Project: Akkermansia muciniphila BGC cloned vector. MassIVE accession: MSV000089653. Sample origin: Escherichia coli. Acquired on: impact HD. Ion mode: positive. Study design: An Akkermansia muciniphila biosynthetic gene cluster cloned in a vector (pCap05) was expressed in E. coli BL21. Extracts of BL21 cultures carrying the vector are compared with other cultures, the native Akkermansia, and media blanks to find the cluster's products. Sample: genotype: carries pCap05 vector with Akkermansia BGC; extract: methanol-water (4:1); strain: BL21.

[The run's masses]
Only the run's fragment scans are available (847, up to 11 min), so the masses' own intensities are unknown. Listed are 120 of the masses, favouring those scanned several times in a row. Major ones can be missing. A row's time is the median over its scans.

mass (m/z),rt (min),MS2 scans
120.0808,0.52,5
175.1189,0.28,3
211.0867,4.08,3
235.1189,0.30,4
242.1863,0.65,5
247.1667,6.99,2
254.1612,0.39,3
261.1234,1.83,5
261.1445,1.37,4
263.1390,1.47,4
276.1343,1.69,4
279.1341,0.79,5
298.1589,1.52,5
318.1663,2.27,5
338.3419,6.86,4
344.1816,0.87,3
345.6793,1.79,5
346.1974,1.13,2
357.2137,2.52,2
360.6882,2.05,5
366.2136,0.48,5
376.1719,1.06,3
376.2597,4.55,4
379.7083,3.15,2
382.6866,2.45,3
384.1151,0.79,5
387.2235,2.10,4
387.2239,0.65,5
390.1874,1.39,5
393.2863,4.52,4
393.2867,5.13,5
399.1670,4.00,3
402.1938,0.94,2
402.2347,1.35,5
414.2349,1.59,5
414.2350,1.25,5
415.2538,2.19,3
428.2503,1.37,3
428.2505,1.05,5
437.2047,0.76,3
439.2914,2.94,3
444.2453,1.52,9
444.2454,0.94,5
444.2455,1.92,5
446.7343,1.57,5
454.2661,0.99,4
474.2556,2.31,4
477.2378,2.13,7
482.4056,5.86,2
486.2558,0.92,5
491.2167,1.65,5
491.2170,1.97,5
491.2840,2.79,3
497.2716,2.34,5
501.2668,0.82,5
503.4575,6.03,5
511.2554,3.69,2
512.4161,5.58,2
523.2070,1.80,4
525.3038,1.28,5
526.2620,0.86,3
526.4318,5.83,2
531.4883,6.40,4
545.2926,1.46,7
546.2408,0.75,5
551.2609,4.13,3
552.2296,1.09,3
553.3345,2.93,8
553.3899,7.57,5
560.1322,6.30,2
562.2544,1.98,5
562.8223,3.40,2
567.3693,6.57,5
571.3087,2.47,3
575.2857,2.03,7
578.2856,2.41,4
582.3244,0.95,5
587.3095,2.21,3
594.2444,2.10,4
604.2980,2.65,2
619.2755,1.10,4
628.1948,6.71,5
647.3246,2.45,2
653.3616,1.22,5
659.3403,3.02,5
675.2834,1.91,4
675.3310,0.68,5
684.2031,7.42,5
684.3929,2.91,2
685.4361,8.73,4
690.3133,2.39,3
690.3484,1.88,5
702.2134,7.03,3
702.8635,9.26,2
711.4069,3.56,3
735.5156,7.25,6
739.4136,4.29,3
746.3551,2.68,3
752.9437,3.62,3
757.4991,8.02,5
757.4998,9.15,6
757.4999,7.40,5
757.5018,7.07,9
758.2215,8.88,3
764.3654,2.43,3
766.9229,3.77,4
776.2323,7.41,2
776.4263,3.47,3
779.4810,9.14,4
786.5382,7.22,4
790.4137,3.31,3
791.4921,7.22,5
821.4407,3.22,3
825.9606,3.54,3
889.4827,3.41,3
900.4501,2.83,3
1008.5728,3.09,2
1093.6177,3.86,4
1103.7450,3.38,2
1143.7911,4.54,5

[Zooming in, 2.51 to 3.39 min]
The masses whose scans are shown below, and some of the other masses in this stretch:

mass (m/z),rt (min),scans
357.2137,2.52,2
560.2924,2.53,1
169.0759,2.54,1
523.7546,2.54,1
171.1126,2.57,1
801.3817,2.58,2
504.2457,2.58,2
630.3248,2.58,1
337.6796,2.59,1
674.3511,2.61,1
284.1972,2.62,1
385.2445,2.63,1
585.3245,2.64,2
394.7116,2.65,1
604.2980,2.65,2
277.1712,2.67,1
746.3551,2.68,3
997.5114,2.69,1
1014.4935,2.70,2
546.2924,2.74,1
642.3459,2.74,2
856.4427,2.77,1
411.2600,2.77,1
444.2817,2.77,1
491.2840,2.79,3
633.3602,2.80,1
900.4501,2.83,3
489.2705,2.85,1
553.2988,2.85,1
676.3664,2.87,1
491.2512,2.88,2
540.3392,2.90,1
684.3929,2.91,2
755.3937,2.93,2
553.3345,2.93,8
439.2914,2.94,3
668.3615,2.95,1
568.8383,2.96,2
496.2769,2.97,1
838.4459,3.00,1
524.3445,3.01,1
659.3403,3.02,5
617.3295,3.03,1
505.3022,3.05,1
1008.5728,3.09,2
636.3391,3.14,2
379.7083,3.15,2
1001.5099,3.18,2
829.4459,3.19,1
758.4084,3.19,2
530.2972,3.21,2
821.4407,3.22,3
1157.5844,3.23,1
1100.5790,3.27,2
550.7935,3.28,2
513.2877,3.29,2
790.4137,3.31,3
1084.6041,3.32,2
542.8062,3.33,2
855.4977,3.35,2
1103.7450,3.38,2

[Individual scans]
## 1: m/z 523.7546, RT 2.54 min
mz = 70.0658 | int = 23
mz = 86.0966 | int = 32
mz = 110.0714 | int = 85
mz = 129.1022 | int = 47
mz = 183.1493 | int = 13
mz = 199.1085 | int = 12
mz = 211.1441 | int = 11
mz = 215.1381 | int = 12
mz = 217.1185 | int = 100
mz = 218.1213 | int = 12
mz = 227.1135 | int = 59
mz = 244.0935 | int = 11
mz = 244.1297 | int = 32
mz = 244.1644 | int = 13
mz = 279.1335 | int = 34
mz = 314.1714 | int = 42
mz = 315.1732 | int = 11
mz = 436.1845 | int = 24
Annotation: Fragments with one fitting formula: 110.0714 C5H8N3+, 86.0966 C5H12N+, 70.0658 C4H8N+. Commonly read as 110.0714 (histidine immonium), 86.0966 (leucine or isoleucine immonium), 70.0658 (proline immonium), though other structures fit. Formula: undetermined. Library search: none.

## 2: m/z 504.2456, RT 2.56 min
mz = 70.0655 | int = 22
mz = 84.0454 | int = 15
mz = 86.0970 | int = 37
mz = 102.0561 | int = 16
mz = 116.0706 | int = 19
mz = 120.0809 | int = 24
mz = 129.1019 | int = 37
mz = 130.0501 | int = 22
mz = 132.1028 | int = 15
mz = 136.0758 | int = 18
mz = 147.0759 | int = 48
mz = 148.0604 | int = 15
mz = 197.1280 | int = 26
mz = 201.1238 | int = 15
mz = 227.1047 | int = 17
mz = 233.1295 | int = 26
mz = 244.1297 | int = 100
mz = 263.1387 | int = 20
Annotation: Fragments with one fitting formula: 147.0759 C5H11N2O3+, 132.1028 C6H14NO2+, 130.0501 C5H8NO3+, 120.0809 C8H10N+, 116.0706 C5H10NO2+, 86.0970 C5H12N+, 70.0655 C4H8N+. Commonly read as 120.0809 (phenylalanine immonium), 86.0970 (leucine or isoleucine immonium), 70.0655 (proline immonium), though other structures fit. Formula: undetermined. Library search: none.

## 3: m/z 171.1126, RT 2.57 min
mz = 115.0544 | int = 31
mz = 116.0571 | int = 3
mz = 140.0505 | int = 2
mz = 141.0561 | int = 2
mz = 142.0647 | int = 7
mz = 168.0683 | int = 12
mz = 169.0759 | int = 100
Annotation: Tentative composition C8H15N2O2+. Much of the strong signal is not assigned to this ion.

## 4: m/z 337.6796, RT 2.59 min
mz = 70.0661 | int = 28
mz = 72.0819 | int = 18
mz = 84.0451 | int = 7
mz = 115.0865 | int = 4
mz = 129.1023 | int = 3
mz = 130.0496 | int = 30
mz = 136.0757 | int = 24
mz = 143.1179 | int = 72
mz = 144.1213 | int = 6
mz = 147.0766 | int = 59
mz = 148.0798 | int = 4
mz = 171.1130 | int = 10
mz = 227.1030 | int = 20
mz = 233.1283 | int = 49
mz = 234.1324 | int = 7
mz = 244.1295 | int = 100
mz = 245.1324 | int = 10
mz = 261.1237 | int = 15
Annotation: Fragments with one fitting formula: 130.0496 C5H8NO3+, 84.0451 C4H6NO+, 70.0661 C4H8N+. Commonly read as 70.0661 (proline immonium), though other structures fit. Formula: undetermined. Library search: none.

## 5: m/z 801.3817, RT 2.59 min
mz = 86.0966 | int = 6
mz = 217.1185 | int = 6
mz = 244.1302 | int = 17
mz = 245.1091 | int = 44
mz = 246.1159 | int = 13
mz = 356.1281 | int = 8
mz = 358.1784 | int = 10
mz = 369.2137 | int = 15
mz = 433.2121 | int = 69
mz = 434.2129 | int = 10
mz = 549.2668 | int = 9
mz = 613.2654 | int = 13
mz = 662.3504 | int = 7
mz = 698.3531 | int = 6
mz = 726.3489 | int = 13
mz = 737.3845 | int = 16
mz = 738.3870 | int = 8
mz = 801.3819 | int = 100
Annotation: Neutral losses: C2H5NO2 to 726.3489. Fragments with one fitting formula: 86.0966 C5H12N+. Formula: undetermined. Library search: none.

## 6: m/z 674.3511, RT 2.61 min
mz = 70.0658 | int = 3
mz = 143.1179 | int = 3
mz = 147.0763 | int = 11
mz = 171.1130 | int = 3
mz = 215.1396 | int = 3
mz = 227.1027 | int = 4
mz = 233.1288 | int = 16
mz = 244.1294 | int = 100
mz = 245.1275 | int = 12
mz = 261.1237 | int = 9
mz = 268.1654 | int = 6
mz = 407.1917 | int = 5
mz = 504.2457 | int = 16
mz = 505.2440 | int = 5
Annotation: [M+H]+ of C32H47N7O9; a weak lead is CC(N)C(=O)NC(C(=O)N1CCCC1C(=O)NC(Cc1ccc(O)cc1)C(=O)N1CCCC1C(=O)NC(CCC(N)=O)C(=O)O)C(C)C or something close to it. Estimated probability 0.51.
Assigned peaks:
  m/z 147.0763 C5H11N2O3+
  m/z 227.1027 C10H15N2O4+
  m/z 233.1288 C13H17N2O2+
  m/z 244.1294 C10H18N3O4+
  m/z 261.1237 C14H17N2O3+
  m/z 268.1654 C13H22N3O3+
  m/z 504.2457 C24H34N5O7+

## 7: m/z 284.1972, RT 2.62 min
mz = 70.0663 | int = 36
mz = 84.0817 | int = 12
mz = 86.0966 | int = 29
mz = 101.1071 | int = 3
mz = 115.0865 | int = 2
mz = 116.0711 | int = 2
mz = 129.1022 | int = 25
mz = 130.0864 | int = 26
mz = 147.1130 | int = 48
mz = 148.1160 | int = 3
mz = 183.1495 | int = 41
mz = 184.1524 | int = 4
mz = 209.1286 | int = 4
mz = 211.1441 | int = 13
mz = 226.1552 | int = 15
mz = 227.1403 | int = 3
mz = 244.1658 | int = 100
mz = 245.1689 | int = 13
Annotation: Ion C14H26N3O3+, likely [M+H]+ of C14H25N3O3; structure open. Estimated probability 0.85. Likely class: Carboxylic acids and derivatives.
Assigned peaks:
  m/z 70.0663 C4H8N+
  m/z 84.0817 C5H10N+
  m/z 86.0966 C5H12N+
  m/z 129.1022 C6H13N2O+
  m/z 130.0864 C6H12NO2+
  m/z 147.1130 C6H15N2O2+
  m/z 183.1495 C10H19N2O+
  m/z 209.1286 C11H17N2O2+
  m/z 211.1441 C11H19N2O2+
  m/z 226.1552 C11H20N3O2+
  m/z 244.1658 C11H22N3O3+

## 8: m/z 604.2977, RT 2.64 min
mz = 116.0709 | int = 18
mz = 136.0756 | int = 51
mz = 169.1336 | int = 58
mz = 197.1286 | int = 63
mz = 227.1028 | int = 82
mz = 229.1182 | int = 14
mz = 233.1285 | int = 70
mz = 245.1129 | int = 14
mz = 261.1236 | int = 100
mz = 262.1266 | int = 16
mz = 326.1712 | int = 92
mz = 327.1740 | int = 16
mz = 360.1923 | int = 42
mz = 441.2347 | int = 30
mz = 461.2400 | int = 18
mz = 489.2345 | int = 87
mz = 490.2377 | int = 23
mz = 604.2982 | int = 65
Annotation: [M+H]+ of C29H41N5O9; probably beta-casochemotide-1, CC(C)C(NC(=O)C1CCCN1C(=O)C(N)Cc1ccc(O)cc1)C(=O)NC(CCC(=O)O)C(=O)N1CCCC1C(=O)O or a near isomer. Estimated probability 0.74. Likely class: Polypeptides.
Assigned peaks:
  m/z 116.0709 C5H10NO2+
  m/z 136.0756 C8H10NO+
  m/z 169.1336 C9H17N2O+
  m/z 197.1286 C10H17N2O2+
  m/z 227.1028 C10H15N2O4+
  m/z 229.1182 C10H17N2O4+
  m/z 233.1285 C13H17N2O2+
  m/z 245.1129 C10H17N2O5+
  m/z 261.1236 C14H17N2O3+
  m/z 326.1712 C15H24N3O5+
  m/z 360.1923 C19H26N3O4+
  m/z 441.2347 C20H33N4O7+
  m/z 461.2400 C23H33N4O6+
  m/z 489.2345 C24H33N4O7+
  m/z 604.2982 precursor

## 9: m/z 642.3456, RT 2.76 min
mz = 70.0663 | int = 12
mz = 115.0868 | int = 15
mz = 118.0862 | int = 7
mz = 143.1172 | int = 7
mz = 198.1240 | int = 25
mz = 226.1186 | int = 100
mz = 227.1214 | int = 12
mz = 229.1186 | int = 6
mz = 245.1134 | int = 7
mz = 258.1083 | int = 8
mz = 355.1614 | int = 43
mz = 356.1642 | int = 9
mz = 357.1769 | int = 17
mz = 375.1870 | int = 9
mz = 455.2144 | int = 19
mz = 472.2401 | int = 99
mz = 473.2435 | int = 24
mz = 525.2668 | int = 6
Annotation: Ion C28H48N7O10+, likely [M+H]+ of C28H47N7O10; structure open. Estimated probability 0.97. Likely class: Polypeptides.
Candidates for C28H47N7O10 [M+H]+, with the chance of each:
  CCC(C)C(NC(=O)CN)C(=O)N1CCCC1C(=O)NC(CCC(N)=O)C(=O)NC(CCC(=O)O)C(=O)NC(C(=O)O)C(C)C (in silico) 0.10
  none of these 0.90
Assigned peaks:
  m/z 115.0868 C5H11N2O+
  m/z 118.0862 C5H12NO2+
  m/z 198.1240 C9H16N3O2+
  m/z 226.1186 C10H16N3O3+
  m/z 229.1186 C10H17N2O4+
  m/z 245.1134 C10H17N2O5+
  m/z 258.1083 C10H16N3O5+
  m/z 455.2144 C20H31N4O8+
  m/z 472.2401 C20H34N5O8+
  m/z 525.2668 C23H37N6O8+

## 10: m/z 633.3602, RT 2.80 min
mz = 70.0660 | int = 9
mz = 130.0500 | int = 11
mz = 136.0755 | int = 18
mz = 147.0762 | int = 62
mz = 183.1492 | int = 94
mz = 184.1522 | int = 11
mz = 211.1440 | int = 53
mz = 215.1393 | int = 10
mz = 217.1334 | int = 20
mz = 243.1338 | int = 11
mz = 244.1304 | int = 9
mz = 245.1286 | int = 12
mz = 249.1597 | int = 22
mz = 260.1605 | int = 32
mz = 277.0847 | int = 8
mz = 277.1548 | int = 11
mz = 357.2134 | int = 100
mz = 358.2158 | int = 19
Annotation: Ion C31H49N6O8+, likely [M+H]+ of C31H48N6O8; structure open. Estimated probability 0.99. Likely class: Polypeptides.
Assigned peaks:
  m/z 70.0660 C4H8N+
  m/z 130.0500 C5H8NO3+
  m/z 136.0755 C8H10NO+
  m/z 147.0762 C5H11N2O3+
  m/z 183.1492 C10H19N2O+
  m/z 211.1440 C11H19N2O2+
  m/z 215.1393 C10H19N2O3+
  m/z 217.1334 C13H17N2O+
  m/z 243.1338 C11H19N2O4+
  m/z 244.1304 C10H18N3O4+
  m/z 245.1286 C14H17N2O2+
  m/z 249.1597 C14H21N2O2+
  m/z 260.1605 C11H22N3O4+
  m/z 277.0847 C14H9N6O+
  m/z 277.1548 C15H21N2O3+
  m/z 357.2134 C16H29N4O5+

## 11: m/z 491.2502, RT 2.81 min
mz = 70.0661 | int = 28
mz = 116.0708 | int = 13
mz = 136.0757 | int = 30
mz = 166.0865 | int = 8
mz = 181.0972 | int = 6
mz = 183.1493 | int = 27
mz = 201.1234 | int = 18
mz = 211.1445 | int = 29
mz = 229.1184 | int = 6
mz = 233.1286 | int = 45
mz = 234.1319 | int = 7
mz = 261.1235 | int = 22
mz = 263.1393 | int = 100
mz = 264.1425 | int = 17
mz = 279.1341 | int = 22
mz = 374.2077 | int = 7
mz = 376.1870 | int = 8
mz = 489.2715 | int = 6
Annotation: Ion C24H35N4O7+, likely [M+H]+ of C24H34N4O7; structure open. Estimated probability 0.98.
Candidates for C24H34N4O7 [M+H]+, with the chance of each:
  CC(C)C(NC(=O)C(N)CCC(=O)O)C(=O)N1CCCC1C(=O)NC(Cc1ccccc1)C(=O)O (in silico) 0.10
  CCC(C)C(NC(=O)C(N)CC(=O)O)C(=O)N1CCCC1C(=O)NC(Cc1ccccc1)C(=O)O 0.07
  none of these 0.83
Assigned peaks:
  m/z 70.0661 C4H8N+
  m/z 116.0708 C5H10NO2+
  m/z 136.0757 C8H10NO+
  m/z 166.0865 C9H12NO2+
  m/z 181.0972 C9H13N2O2+
  m/z 183.1493 C10H19N2O+
  m/z 201.1234 C9H17N2O3+
  m/z 211.1445 C11H19N2O2+
  m/z 229.1184 C10H17N2O4+
  m/z 233.1286 C13H17N2O2+
  m/z 261.1235 C14H17N2O3+
  m/z 263.1393 C14H19N2O3+
  m/z 279.1341 C14H19N2O4+
  m/z 374.2077 C20H28N3O4+
  m/z 376.1870 C19H26N3O5+

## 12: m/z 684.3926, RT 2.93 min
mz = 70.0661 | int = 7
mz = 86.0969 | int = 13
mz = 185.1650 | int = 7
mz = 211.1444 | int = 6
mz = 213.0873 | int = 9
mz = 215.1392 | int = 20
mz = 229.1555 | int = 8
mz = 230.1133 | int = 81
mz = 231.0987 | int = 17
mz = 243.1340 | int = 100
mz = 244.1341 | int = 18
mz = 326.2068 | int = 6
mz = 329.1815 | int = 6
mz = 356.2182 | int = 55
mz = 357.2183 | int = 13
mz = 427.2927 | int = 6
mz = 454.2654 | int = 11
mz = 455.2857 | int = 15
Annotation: Ion C31H54N7O10+, likely [M+H]+ of C31H53N7O10; structure open. Estimated probability 0.94. Likely class: Carboxylic acids and derivatives.
Assigned peaks:
  m/z 70.0661 C4H8N+
  m/z 86.0969 C5H12N+
  m/z 185.1650 C10H21N2O+
  m/z 211.1444 C11H19N2O2+
  m/z 213.0873 C9H13N2O4+
  m/z 215.1392 C10H19N2O3+
  m/z 229.1555 C11H21N2O3+
  m/z 230.1133 C9H16N3O4+
  m/z 243.1340 C11H19N2O4+
  m/z 244.1341 C15H18NO2+
  m/z 356.2182 C17H30N3O5+
  m/z 357.2183 C21H29N2O3+

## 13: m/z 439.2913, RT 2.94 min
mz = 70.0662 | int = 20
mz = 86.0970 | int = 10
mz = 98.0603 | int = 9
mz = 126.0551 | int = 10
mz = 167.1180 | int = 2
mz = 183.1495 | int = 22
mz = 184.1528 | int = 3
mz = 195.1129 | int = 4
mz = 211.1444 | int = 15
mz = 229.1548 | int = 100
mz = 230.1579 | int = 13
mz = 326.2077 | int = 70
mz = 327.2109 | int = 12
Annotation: Ion C22H39N4O5+, likely [M+H]+ of C22H38N4O5; structure open. Estimated probability 1.00. Likely class: Polypeptides.
Candidates for C22H38N4O5 [M+H]+, with the chance of each:
  CC(C)CC(N)C(=O)N1CCCC1C(=O)N1CCCC1C(=O)NC(CC(C)C)C(=O)O 0.13
  CCC(C)C(N)C(=O)N1CCCC1C(=O)N1CCCC1C(=O)NC(CC(C)C)C(=O)O (in silico) 0.06
  CCC(C)C(N)C(=O)N1CCCC1C(=O)N1CCCC1C(=O)NC(C(=O)O)C(C)CC (in silico) 0.05
  CCC(C)C(NC(=O)C1CCCN1C(=O)C1CCCN1C(=O)C(N)CC(C)C)C(=O)O (in silico) 0.04
  none of these 0.72
Assigned peaks:
  m/z 70.0662 C4H8N+
  m/z 86.0970 C5H12N+
  m/z 98.0603 C5H8NO+
  m/z 126.0551 C6H8NO2+
  m/z 183.1495 C10H19N2O+
  m/z 195.1129 C10H15N2O2+
  m/z 211.1444 C11H19N2O2+
  m/z 229.1548 C11H21N2O3+
  m/z 326.2077 C16H28N3O4+

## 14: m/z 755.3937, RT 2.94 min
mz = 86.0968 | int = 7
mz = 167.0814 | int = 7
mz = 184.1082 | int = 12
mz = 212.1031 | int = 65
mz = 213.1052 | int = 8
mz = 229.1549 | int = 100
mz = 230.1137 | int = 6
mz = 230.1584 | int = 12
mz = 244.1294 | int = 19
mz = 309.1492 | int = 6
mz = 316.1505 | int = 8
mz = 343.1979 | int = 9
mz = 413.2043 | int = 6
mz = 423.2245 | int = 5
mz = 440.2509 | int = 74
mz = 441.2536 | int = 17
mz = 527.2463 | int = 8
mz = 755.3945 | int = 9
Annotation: Ion C33H55N8O12+, likely [M+H]+ of C33H54N8O12; structure open. Estimated probability 0.94.
Assigned peaks:
  m/z 86.0968 C5H12N+
  m/z 167.0814 C8H11N2O2+
  m/z 184.1082 C8H14N3O2+
  m/z 212.1031 C9H14N3O3+
  m/z 229.1549 C11H21N2O3+
  m/z 230.1137 C9H16N3O4+
  m/z 244.1294 C10H18N3O4+
  m/z 309.1492 C20H21O3+
  m/z 316.1505 C13H22N3O6+
  m/z 527.2463 C22H35N6O9+
  m/z 755.3945 precursor

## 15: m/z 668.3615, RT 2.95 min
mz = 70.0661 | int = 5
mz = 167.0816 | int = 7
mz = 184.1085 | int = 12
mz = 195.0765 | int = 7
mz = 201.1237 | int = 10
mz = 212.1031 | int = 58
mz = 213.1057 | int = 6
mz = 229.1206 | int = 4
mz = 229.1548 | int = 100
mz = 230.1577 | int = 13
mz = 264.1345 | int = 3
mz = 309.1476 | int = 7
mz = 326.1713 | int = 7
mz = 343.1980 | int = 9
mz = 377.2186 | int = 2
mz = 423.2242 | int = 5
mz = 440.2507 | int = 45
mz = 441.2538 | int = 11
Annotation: Ion C30H50N7O10+, likely [M+H]+ of C30H49N7O10; structure open. Estimated probability 1.00. Likely class: Peptidomimetics.
Assigned peaks:
  m/z 70.0661 C4H8N+
  m/z 167.0816 C8H11N2O2+
  m/z 184.1085 C8H14N3O2+
  m/z 195.0765 C9H11N2O3+
  m/z 201.1237 C9H17N2O3+
  m/z 212.1031 C9H14N3O3+
  m/z 229.1548 C11H21N2O3+
  m/z 326.1713 C15H24N3O5+

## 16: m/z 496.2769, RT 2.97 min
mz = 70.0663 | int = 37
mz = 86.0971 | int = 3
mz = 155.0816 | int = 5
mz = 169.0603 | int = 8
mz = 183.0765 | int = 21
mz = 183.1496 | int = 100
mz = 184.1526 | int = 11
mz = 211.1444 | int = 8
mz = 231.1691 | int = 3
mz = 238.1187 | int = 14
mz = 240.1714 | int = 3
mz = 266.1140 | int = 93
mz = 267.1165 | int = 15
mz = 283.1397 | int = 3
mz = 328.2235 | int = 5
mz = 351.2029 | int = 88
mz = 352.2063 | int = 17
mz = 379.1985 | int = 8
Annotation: Ion C23H38N5O7+, likely [M+H]+ of C23H37N5O7; structure open. Estimated probability 0.98. Likely class: Polypeptides.
Candidates for C23H37N5O7 [M+H]+, with the chance of each:
  CCC(C)C(NC(=O)C1CCCN1C(=O)CNC(=O)C1CCC(=O)N1)C(=O)NC(C(=O)O)C(C)C (in silico) 0.15
  CC(C)CC(NC(=O)C1CCCN1C(=O)CNC(=O)C1CCC(=O)N1)C(=O)NC(C(=O)O)C(C)C (in silico) 0.04
  none of these 0.81
Assigned peaks:
  m/z 155.0816 C7H11N2O2+
  m/z 169.0603 C7H9N2O3+
  m/z 183.0765 C8H11N2O3+
  m/z 183.1496 C10H19N2O+
  m/z 211.1444 C11H19N2O2+
  m/z 238.1187 C11H16N3O3+
  m/z 266.1140 C12H16N3O4+
  m/z 328.2235 C16H30N3O4+
  m/z 351.2029 C17H27N4O4+
  m/z 379.1985 C18H27N4O5+

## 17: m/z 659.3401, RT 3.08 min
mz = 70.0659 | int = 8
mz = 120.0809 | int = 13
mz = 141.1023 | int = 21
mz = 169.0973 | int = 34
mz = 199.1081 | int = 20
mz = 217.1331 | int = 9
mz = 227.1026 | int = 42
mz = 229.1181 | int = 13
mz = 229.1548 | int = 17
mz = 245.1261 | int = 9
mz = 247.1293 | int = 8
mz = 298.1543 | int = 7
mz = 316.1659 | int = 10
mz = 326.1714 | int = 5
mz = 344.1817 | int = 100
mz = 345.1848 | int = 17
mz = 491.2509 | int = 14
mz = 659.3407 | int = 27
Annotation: Ion C32H47N6O9+, likely [M+H]+ of C32H46N6O9; structure open. Estimated probability 0.99. Likely class: Carboxylic acids and derivatives.
Candidates for C32H46N6O9 [M+H]+, with the chance of each:
  CC(N)C(=O)N1CCCC1C(=O)NC(Cc1ccccc1)C(=O)N1CCCC1C(=O)NC(CCC(=O)O)C(=O)NC(C(=O)O)C(C)C (in silico) 0.23
  none of these 0.77
Assigned peaks:
  m/z 70.0659 C4H8N+
  m/z 120.0809 C8H10N+
  m/z 141.1023 C7H13N2O+
  m/z 169.0973 C8H13N2O2+
  m/z 199.1081 C9H15N2O3+
  m/z 217.1331 C13H17N2O+
  m/z 227.1026 C10H15N2O4+
  m/z 229.1181 C10H17N2O4+
  m/z 229.1548 C11H21N2O3+
  m/z 247.1293 C10H19N2O5+
  m/z 316.1659 C17H22N3O3+
  m/z 326.1714 C15H24N3O5+
  m/z 344.1817 C15H26N3O6+
  m/z 491.2509 C24H35N4O7+
  m/z 659.3407 precursor

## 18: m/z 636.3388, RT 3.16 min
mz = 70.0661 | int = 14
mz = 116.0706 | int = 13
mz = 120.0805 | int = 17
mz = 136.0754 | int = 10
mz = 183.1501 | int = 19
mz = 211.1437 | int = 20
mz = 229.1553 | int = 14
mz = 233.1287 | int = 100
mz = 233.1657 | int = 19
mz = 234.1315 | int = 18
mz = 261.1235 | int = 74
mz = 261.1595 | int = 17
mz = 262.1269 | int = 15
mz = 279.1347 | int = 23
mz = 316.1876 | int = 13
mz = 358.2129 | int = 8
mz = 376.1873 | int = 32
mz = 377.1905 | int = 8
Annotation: Ion C34H46N5O7+, likely [M+H]+ of C34H45N5O7; structure open. Estimated probability 0.98.
Candidates for C34H45N5O7 [M+H]+, with the chance of each:
  CCC(C)C(NC(=O)C(N)Cc1ccccc1)C(=O)N1CCCC1C(=O)NC(Cc1ccc(O)cc1)C(=O)N1CCCC1C(=O)O (in silico) 0.07
  CC(C)CC(NC(=O)C(N)Cc1ccccc1)C(=O)N1CCCC1C(=O)NC(Cc1ccc(O)cc1)C(=O)N1CCCC1C(=O)O (in silico) 0.05
  none of these 0.88
Assigned peaks:
  m/z 70.0661 C4H8N+
  m/z 116.0706 C5H10NO2+
  m/z 120.0805 C8H10N+
  m/z 136.0754 C8H10NO+
  m/z 183.1501 C10H19N2O+
  m/z 211.1437 C11H19N2O2+
  m/z 229.1553 C11H21N2O3+
  m/z 233.1287 C13H17N2O2+
  m/z 233.1657 C14H21N2O+
  m/z 261.1235 C14H17N2O3+
  m/z 261.1595 C15H21N2O2+
  m/z 279.1347 C14H19N2O4+
  m/z 316.1876 C14H26N3O5+
  m/z 358.2129 C20H28N3O3+
  m/z 376.1873 C19H26N3O5+

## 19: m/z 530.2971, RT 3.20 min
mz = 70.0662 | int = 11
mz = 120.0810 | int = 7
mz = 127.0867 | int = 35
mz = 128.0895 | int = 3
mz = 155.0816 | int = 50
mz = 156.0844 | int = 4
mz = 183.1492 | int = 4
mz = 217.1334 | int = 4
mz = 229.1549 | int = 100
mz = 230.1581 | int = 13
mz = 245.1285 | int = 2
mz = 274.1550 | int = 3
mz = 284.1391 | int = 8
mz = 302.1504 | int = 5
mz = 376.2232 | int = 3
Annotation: Ion C27H40N5O6+, likely [M+H]+ of C27H39N5O6; structure open. Estimated probability 1.00. Likely class: Polypeptides.
Candidates for C27H39N5O6 [M+H]+, with the chance of each:
  CCC(C)C(NC(=O)C1CCCN1C(=O)C(Cc1ccccc1)NC(=O)C1CCCN1C(=O)CN)C(=O)O 0.49
  CC(C)CC(NC(=O)C1CCCN1C(=O)C(Cc1ccccc1)NC(=O)C1CCCN1C(=O)CN)C(=O)O 0.21
  none of these 0.30
Assigned peaks:
  m/z 70.0662 C4H8N+
  m/z 120.0810 C8H10N+
  m/z 127.0867 C6H11N2O+
  m/z 155.0816 C7H11N2O2+
  m/z 229.1549 C11H21N2O3+
  m/z 284.1391 C16H18N3O2+
  m/z 302.1504 C16H20N3O3+

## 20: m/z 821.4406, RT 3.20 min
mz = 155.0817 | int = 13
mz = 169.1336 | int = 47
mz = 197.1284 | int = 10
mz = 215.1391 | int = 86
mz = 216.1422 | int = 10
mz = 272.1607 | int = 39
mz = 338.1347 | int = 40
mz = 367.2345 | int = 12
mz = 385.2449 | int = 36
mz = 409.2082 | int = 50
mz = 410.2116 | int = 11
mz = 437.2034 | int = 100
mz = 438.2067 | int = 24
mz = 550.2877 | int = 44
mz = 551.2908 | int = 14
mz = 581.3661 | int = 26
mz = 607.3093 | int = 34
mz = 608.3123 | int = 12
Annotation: Ion C38H61N8O12+, likely [M+H]+ of C38H60N8O12; structure open. Estimated probability 0.93. Likely class: Polypeptides.
Candidates for C38H60N8O12 [M+H]+, with the chance of each:
  CC(C)CC(NC(=O)C(NC(=O)C1CCCN1C(=O)C(CCC(=O)O)NC(=O)C1CCC(=O)N1)C(C)C)C(=O)NCC(=O)N1CCCC1C(=O)NC(C(=O)O)C(C)C (in silico) 0.20
  none of these 0.80
Assigned peaks:
  m/z 155.0817 C7H11N2O2+
  m/z 169.1336 C9H17N2O+
  m/z 197.1284 C10H17N2O2+
  m/z 215.1391 C10H19N2O3+
  m/z 272.1607 C12H22N3O4+
  m/z 338.1347 C15H20N3O6+
  m/z 607.3093 C28H43N6O9+

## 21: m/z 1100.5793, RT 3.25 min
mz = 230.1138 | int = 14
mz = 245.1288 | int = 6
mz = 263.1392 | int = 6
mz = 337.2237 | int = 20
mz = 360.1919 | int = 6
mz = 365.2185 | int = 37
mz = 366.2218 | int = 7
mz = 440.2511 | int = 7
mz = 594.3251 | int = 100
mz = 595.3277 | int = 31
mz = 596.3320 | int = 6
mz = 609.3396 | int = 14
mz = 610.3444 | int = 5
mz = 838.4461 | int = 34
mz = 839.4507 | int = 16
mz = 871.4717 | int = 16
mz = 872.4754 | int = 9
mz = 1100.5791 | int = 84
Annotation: Composition C55H78N11O13+; not identified further. Estimated probability 0.98. Likely class: Carboxylic acids and derivatives.
Assigned peaks:
  m/z 230.1138 C9H16N3O4+
  m/z 245.1288 C14H17N2O2+
  m/z 263.1392 C14H19N2O3+
  m/z 360.1919 C19H26N3O4+
  m/z 1100.5791 precursor

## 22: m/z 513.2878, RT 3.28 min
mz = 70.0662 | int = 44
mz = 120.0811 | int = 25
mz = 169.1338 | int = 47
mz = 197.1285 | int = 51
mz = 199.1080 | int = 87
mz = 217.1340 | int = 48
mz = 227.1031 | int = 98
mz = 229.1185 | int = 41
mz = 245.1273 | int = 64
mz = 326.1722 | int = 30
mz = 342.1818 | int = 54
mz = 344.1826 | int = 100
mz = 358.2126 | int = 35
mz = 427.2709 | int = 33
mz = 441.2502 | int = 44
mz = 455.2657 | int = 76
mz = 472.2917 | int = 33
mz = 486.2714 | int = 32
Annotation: Fragments with one fitting formula: 120.0811 C8H10N+. Commonly read as 120.0811 (phenylalanine immonium), though other structures fit. Formula: undetermined. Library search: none.

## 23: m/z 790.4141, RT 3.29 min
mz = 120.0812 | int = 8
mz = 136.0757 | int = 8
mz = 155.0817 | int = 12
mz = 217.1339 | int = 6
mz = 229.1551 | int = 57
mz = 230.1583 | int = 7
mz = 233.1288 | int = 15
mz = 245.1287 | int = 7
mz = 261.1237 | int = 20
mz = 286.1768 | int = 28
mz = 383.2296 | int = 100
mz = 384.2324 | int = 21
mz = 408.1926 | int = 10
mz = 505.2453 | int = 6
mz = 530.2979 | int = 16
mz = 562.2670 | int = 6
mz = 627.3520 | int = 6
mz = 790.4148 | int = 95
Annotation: [M+H]+ of C41H55N7O9; probably CCC(C)C(NC(=O)C1CCCN1C(=O)CNC(=O)C1CCCN1C(=O)C(Cc1ccccc1)NC(=O)C1CCCN1C(=O)C(N)Cc1ccc(O)cc1)C(=O)O or a near isomer. Estimated probability 0.73.
Assigned peaks:
  m/z 120.0812 C8H10N+
  m/z 136.0757 C8H10NO+
  m/z 155.0817 C7H11N2O2+
  m/z 217.1339 C13H17N2O+
  m/z 229.1551 C11H21N2O3+
  m/z 233.1288 C13H17N2O2+
  m/z 245.1287 C14H17N2O2+
  m/z 261.1237 C14H17N2O3+
  m/z 530.2979 C27H40N5O6+
  m/z 562.2670 C30H36N5O6+
  m/z 790.4148 precursor

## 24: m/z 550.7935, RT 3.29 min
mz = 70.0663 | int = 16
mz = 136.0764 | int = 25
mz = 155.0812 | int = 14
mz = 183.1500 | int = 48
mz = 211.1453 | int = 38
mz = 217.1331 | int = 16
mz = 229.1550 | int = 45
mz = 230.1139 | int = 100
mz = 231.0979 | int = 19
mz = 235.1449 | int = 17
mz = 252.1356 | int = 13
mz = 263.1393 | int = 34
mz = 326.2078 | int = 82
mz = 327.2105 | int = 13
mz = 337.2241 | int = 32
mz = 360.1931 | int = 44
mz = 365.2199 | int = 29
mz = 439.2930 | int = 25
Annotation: Fragments with one fitting formula: 136.0764 C8H10NO+. Commonly read as 136.0764 (tyrosine immonium), though other structures fit. Formula: undetermined. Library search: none.

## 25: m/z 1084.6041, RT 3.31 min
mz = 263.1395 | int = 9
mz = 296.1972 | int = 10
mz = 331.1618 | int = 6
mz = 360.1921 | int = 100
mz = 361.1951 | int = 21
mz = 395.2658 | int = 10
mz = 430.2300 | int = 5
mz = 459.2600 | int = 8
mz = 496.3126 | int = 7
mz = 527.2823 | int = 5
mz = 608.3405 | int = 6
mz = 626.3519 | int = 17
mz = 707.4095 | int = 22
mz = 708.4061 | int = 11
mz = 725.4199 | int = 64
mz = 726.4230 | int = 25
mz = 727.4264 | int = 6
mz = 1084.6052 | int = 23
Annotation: [M+H]+ of C52H81N11O14; a weak lead is CC(C)C(NC(=O)C(NC(=O)C1CCCN1C(=O)C(NC(=O)C(CCC(N)=O)NC(=O)C(N)C(C)O)C(C)O)C(C)C)C(=O)NC(C(=O)N1CCCC1C(=O)N1CCCC1C(=O)NC(Cc1ccccc1)C(=O)O)C(C)C or something close to it. Estimated probability 0.51. Likely class: Carboxylic acids and derivatives.
Candidates for C52H81N11O14 [M+H]+, with the chance of each:
  CC(C)C(NC(=O)C(NC(=O)C1CCCN1C(=O)C(NC(=O)C(CCC(N)=O)NC(=O)C(N)C(C)O)C(C)O)C(C)C)C(=O)NC(C(=O)N1CCCC1C(=O)N1CCCC1C(=O)NC(Cc1ccccc1)C(=O)O)C(C)C 0.15
  none of these 0.85
Assigned peaks:
  m/z 263.1395 C14H19N2O3+
  m/z 296.1972 C15H26N3O3+
  m/z 1084.6052 precursor

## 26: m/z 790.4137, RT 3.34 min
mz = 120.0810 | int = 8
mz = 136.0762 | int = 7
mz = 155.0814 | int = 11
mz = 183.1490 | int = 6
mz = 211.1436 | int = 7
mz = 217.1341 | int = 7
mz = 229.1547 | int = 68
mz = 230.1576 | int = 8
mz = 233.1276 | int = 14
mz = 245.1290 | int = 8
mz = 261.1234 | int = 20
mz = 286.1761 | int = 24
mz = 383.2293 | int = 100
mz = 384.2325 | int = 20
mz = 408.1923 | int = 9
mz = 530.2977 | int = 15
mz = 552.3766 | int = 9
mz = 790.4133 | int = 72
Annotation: [M+H]+ of C41H55N7O9; probably CCC(C)C(NC(=O)C1CCCN1C(=O)CNC(=O)C1CCCN1C(=O)C(Cc1ccccc1)NC(=O)C1CCCN1C(=O)C(N)Cc1ccc(O)cc1)C(=O)O or a near isomer. Estimated probability 0.72.
Assigned peaks:
  m/z 120.0810 C8H10N+
  m/z 136.0762 C8H10NO+
  m/z 155.0814 C7H11N2O2+
  m/z 183.1490 C10H19N2O+
  m/z 217.1341 C13H17N2O+
  m/z 229.1547 C11H21N2O3+
  m/z 233.1276 C11H15N5O+•
  m/z 245.1290 C14H17N2O2+
  m/z 261.1234 C14H17N2O3+
  m/z 286.1761 C13H24N3O4+
  m/z 530.2977 C27H40N5O6+
  m/z 790.4133 precursor

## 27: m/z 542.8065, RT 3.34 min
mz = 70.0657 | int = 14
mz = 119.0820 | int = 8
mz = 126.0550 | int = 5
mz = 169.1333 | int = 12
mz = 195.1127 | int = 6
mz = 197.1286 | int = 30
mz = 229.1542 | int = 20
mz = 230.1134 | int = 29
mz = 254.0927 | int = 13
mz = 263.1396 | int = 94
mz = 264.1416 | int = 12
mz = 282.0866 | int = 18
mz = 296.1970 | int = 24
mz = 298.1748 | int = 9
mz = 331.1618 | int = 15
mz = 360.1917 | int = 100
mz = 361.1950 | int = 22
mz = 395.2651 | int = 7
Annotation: Fragments with one fitting formula: 119.0820 C4H11N2O2+, 70.0657 C4H8N+. Formula: undetermined. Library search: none.

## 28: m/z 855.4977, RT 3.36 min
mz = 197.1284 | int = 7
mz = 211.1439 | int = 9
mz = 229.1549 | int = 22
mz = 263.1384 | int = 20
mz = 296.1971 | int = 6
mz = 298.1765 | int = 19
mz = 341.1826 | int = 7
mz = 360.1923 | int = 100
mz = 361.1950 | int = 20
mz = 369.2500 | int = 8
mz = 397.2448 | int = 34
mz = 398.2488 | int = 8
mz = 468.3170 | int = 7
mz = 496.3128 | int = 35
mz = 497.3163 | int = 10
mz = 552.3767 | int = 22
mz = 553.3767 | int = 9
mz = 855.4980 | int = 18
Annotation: [M+H]+ of C43H66N8O10; a weak lead is CC(C)C(NC(=O)C(NC(=O)C1CCCN1C(=O)C(N)C(C)O)C(C)C)C(=O)NC(C(=O)N1CCCC1C(=O)N1CCCC1C(=O)NC(Cc1ccccc1)C(=O)O)C(C)C or something close to it. Estimated probability 0.58. Likely class: Polypeptides.
Assigned peaks:
  m/z 197.1284 C10H17N2O2+
  m/z 211.1439 C11H19N2O2+
  m/z 229.1549 C11H21N2O3+
  m/z 296.1971 C15H26N3O3+
  m/z 298.1765 C14H24N3O4+
  m/z 855.4980 precursor

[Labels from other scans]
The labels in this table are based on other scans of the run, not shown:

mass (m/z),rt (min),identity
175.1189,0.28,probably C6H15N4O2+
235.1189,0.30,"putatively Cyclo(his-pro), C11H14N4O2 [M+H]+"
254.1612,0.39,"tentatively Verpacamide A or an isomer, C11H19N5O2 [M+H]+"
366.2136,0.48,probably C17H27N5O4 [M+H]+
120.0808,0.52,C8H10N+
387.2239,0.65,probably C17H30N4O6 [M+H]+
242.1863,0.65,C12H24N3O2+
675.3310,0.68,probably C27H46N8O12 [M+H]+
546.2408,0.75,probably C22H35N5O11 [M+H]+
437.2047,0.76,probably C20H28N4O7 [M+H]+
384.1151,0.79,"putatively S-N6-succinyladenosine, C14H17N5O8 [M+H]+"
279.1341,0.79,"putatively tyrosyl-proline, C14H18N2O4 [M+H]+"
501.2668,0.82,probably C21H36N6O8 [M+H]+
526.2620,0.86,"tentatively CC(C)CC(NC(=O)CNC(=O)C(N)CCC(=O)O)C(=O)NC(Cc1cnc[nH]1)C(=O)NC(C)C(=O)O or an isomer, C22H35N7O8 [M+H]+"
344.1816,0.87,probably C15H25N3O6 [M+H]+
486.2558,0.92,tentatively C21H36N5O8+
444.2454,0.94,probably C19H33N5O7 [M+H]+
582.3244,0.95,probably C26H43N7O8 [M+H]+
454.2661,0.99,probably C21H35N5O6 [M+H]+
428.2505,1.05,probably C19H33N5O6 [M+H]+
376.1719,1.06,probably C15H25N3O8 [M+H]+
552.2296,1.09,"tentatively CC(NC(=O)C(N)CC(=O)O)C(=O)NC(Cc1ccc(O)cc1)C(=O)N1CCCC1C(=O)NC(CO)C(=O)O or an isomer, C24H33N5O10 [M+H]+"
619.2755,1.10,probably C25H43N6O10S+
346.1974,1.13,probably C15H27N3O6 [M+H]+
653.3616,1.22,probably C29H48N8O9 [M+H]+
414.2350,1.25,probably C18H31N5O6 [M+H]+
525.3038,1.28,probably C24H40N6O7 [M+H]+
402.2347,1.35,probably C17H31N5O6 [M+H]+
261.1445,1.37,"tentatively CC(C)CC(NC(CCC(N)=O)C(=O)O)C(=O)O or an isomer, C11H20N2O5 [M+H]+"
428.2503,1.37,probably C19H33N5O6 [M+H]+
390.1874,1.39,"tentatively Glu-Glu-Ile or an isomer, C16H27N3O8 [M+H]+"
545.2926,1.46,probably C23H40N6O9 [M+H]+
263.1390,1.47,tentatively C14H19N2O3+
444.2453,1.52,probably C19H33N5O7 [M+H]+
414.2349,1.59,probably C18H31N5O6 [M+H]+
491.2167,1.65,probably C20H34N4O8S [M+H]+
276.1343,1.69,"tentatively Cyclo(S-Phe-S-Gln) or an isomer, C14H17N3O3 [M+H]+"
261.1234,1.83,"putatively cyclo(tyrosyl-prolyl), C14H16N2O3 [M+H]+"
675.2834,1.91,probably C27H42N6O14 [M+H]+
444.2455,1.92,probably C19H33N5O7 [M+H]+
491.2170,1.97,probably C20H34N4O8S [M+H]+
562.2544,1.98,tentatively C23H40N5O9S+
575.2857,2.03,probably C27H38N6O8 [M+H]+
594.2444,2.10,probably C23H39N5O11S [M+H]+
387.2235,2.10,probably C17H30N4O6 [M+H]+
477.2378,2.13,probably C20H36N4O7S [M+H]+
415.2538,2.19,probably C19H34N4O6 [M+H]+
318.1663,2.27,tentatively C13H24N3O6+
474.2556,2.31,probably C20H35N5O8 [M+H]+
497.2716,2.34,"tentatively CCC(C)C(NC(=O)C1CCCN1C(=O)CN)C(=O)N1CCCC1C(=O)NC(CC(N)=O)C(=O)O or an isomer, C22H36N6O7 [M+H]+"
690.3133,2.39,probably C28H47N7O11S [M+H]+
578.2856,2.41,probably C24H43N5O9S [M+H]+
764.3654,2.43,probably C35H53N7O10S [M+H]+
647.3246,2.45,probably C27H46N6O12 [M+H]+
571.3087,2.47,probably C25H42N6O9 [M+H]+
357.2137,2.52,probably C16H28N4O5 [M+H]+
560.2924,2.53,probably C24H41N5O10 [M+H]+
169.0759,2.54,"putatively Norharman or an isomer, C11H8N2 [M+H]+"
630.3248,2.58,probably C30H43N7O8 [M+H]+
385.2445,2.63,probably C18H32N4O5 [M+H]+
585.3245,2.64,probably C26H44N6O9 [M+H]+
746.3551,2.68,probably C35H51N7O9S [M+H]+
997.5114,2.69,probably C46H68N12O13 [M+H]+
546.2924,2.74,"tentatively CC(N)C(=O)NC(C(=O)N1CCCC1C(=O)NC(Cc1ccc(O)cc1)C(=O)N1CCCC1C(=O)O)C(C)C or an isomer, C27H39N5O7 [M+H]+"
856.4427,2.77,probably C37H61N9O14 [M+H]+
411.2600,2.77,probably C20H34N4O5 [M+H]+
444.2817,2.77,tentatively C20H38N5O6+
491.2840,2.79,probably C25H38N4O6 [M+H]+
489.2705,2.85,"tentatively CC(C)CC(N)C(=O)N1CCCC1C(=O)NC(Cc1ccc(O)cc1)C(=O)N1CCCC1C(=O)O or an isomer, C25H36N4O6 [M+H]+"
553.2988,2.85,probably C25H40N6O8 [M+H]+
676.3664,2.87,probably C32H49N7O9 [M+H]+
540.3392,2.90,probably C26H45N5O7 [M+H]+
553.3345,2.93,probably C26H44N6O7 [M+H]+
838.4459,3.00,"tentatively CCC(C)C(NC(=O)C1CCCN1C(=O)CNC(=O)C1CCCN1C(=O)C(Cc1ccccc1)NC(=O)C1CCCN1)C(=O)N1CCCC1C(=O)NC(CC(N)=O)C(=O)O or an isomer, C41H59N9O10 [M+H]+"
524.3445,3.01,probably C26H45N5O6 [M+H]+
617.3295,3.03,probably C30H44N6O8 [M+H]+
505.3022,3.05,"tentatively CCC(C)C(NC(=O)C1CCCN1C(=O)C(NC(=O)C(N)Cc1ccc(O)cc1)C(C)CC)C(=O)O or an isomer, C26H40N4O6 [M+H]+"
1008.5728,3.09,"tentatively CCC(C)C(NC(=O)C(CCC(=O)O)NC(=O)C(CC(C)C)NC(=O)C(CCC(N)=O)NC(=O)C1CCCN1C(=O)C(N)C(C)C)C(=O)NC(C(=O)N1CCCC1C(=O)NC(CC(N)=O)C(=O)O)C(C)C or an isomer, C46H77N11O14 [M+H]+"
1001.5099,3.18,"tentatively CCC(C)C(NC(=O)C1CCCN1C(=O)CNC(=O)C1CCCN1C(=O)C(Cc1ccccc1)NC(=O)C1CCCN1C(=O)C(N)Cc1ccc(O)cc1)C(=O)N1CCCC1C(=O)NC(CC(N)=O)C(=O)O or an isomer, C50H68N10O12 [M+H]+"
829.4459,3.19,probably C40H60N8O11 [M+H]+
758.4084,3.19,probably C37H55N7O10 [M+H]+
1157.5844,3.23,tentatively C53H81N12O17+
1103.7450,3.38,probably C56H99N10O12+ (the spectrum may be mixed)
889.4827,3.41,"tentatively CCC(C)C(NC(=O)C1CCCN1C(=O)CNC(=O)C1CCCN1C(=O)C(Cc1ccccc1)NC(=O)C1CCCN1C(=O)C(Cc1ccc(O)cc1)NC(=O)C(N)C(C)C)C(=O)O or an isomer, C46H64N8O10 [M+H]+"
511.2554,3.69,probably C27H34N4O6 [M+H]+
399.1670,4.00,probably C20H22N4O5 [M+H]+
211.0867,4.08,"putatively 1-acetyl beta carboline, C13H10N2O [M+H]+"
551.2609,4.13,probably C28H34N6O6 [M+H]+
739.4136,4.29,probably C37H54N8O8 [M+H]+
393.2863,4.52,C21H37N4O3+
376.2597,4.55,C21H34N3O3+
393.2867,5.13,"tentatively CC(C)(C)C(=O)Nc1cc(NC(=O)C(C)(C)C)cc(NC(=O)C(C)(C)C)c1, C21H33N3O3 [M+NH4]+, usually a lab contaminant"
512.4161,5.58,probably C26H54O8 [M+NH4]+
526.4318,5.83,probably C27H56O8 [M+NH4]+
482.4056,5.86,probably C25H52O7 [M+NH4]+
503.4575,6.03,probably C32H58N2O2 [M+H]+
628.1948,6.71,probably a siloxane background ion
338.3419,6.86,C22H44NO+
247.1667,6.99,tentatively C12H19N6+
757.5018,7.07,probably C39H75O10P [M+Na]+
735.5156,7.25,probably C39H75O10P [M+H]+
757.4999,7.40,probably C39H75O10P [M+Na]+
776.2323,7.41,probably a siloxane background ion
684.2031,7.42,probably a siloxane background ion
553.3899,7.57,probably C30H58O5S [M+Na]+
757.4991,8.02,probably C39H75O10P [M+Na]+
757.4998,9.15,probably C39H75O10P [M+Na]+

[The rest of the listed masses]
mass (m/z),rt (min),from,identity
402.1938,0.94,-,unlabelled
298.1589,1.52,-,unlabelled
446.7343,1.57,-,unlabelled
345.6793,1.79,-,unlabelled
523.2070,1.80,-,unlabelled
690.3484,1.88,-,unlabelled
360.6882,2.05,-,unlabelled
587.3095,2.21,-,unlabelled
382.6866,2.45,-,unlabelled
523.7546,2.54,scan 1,unlabelled
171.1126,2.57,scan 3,tentatively C8H15N2O2+ (the spectrum may be mixed)
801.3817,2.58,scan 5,unlabelled
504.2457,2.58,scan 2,unlabelled
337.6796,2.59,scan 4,unlabelled
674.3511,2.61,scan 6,"tentatively CC(N)C(=O)NC(C(=O)N1CCCC1C(=O)NC(Cc1ccc(O)cc1)C(=O)N1CCCC1C(=O)NC(CCC(N)=O)C(=O)O)C(C)C or an isomer, C32H47N7O9 [M+H]+"
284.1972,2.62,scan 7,probably C14H25N3O3 [M+H]+
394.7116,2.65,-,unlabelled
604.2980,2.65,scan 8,"likely beta-casochemotide-1 or an isomer, C29H41N5O9 [M+H]+"
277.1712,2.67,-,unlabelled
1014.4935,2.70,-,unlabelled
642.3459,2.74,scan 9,probably C28H47N7O10 [M+H]+
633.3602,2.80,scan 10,probably C31H48N6O8 [M+H]+
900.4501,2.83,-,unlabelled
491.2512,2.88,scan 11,probably C24H34N4O7 [M+H]+
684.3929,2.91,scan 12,probably C31H53N7O10 [M+H]+
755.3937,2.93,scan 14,probably C33H54N8O12 [M+H]+
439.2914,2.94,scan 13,probably C22H38N4O5 [M+H]+
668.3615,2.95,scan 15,probably C30H49N7O10 [M+H]+
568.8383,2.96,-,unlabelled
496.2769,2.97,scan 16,probably C23H37N5O7 [M+H]+
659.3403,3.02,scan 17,probably C32H46N6O9 [M+H]+
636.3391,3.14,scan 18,probably C34H45N5O7 [M+H]+
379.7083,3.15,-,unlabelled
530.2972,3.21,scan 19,probably C27H39N5O6 [M+H]+
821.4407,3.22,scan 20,probably C38H60N8O12 [M+H]+
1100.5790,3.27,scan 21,C55H78N11O13+
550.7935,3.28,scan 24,unlabelled
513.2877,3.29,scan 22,unlabelled
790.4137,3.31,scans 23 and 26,"likely CCC(C)C(NC(=O)C1CCCN1C(=O)CNC(=O)C1CCCN1C(=O)C(Cc1ccccc1)NC(=O)C1CCCN1C(=O)C(N)Cc1ccc(O)cc1)C(=O)O or an isomer, C41H55N7O9 [M+H]+"
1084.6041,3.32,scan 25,"tentatively CC(C)C(NC(=O)C(NC(=O)C1CCCN1C(=O)C(NC(=O)C(CCC(N)=O)NC(=O)C(N)C(C)O)C(C)O)C(C)C)C(=O)NC(C(=O)N1CCCC1C(=O)N1CCCC1C(=O)NC(Cc1ccccc1)C(=O)O)C(C)C or an isomer, C52H81N11O14 [M+H]+"
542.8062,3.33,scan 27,unlabelled
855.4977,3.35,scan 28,"tentatively CC(C)C(NC(=O)C(NC(=O)C1CCCN1C(=O)C(N)C(C)O)C(C)C)C(=O)NC(C(=O)N1CCCC1C(=O)N1CCCC1C(=O)NC(Cc1ccccc1)C(=O)O)C(C)C or an isomer, C43H66N8O10 [M+H]+"
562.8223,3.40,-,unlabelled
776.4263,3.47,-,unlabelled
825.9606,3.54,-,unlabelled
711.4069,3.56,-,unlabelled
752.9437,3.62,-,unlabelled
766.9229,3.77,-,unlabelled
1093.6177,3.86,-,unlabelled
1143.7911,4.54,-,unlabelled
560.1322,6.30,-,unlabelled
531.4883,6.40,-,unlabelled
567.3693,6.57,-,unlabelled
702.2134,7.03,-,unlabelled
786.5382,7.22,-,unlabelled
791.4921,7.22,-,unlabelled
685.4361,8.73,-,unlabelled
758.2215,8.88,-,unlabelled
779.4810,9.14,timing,probably [M+2Na-H]+ of the molecule that gives 757.4998 (C39H75O10P)
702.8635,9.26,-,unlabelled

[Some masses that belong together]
- At 9.15 min, 2 masses probably come from one molecule, C39H75O10P: 757.4998 [M+Na]+ and 779.4810 [M+2Na-H]+.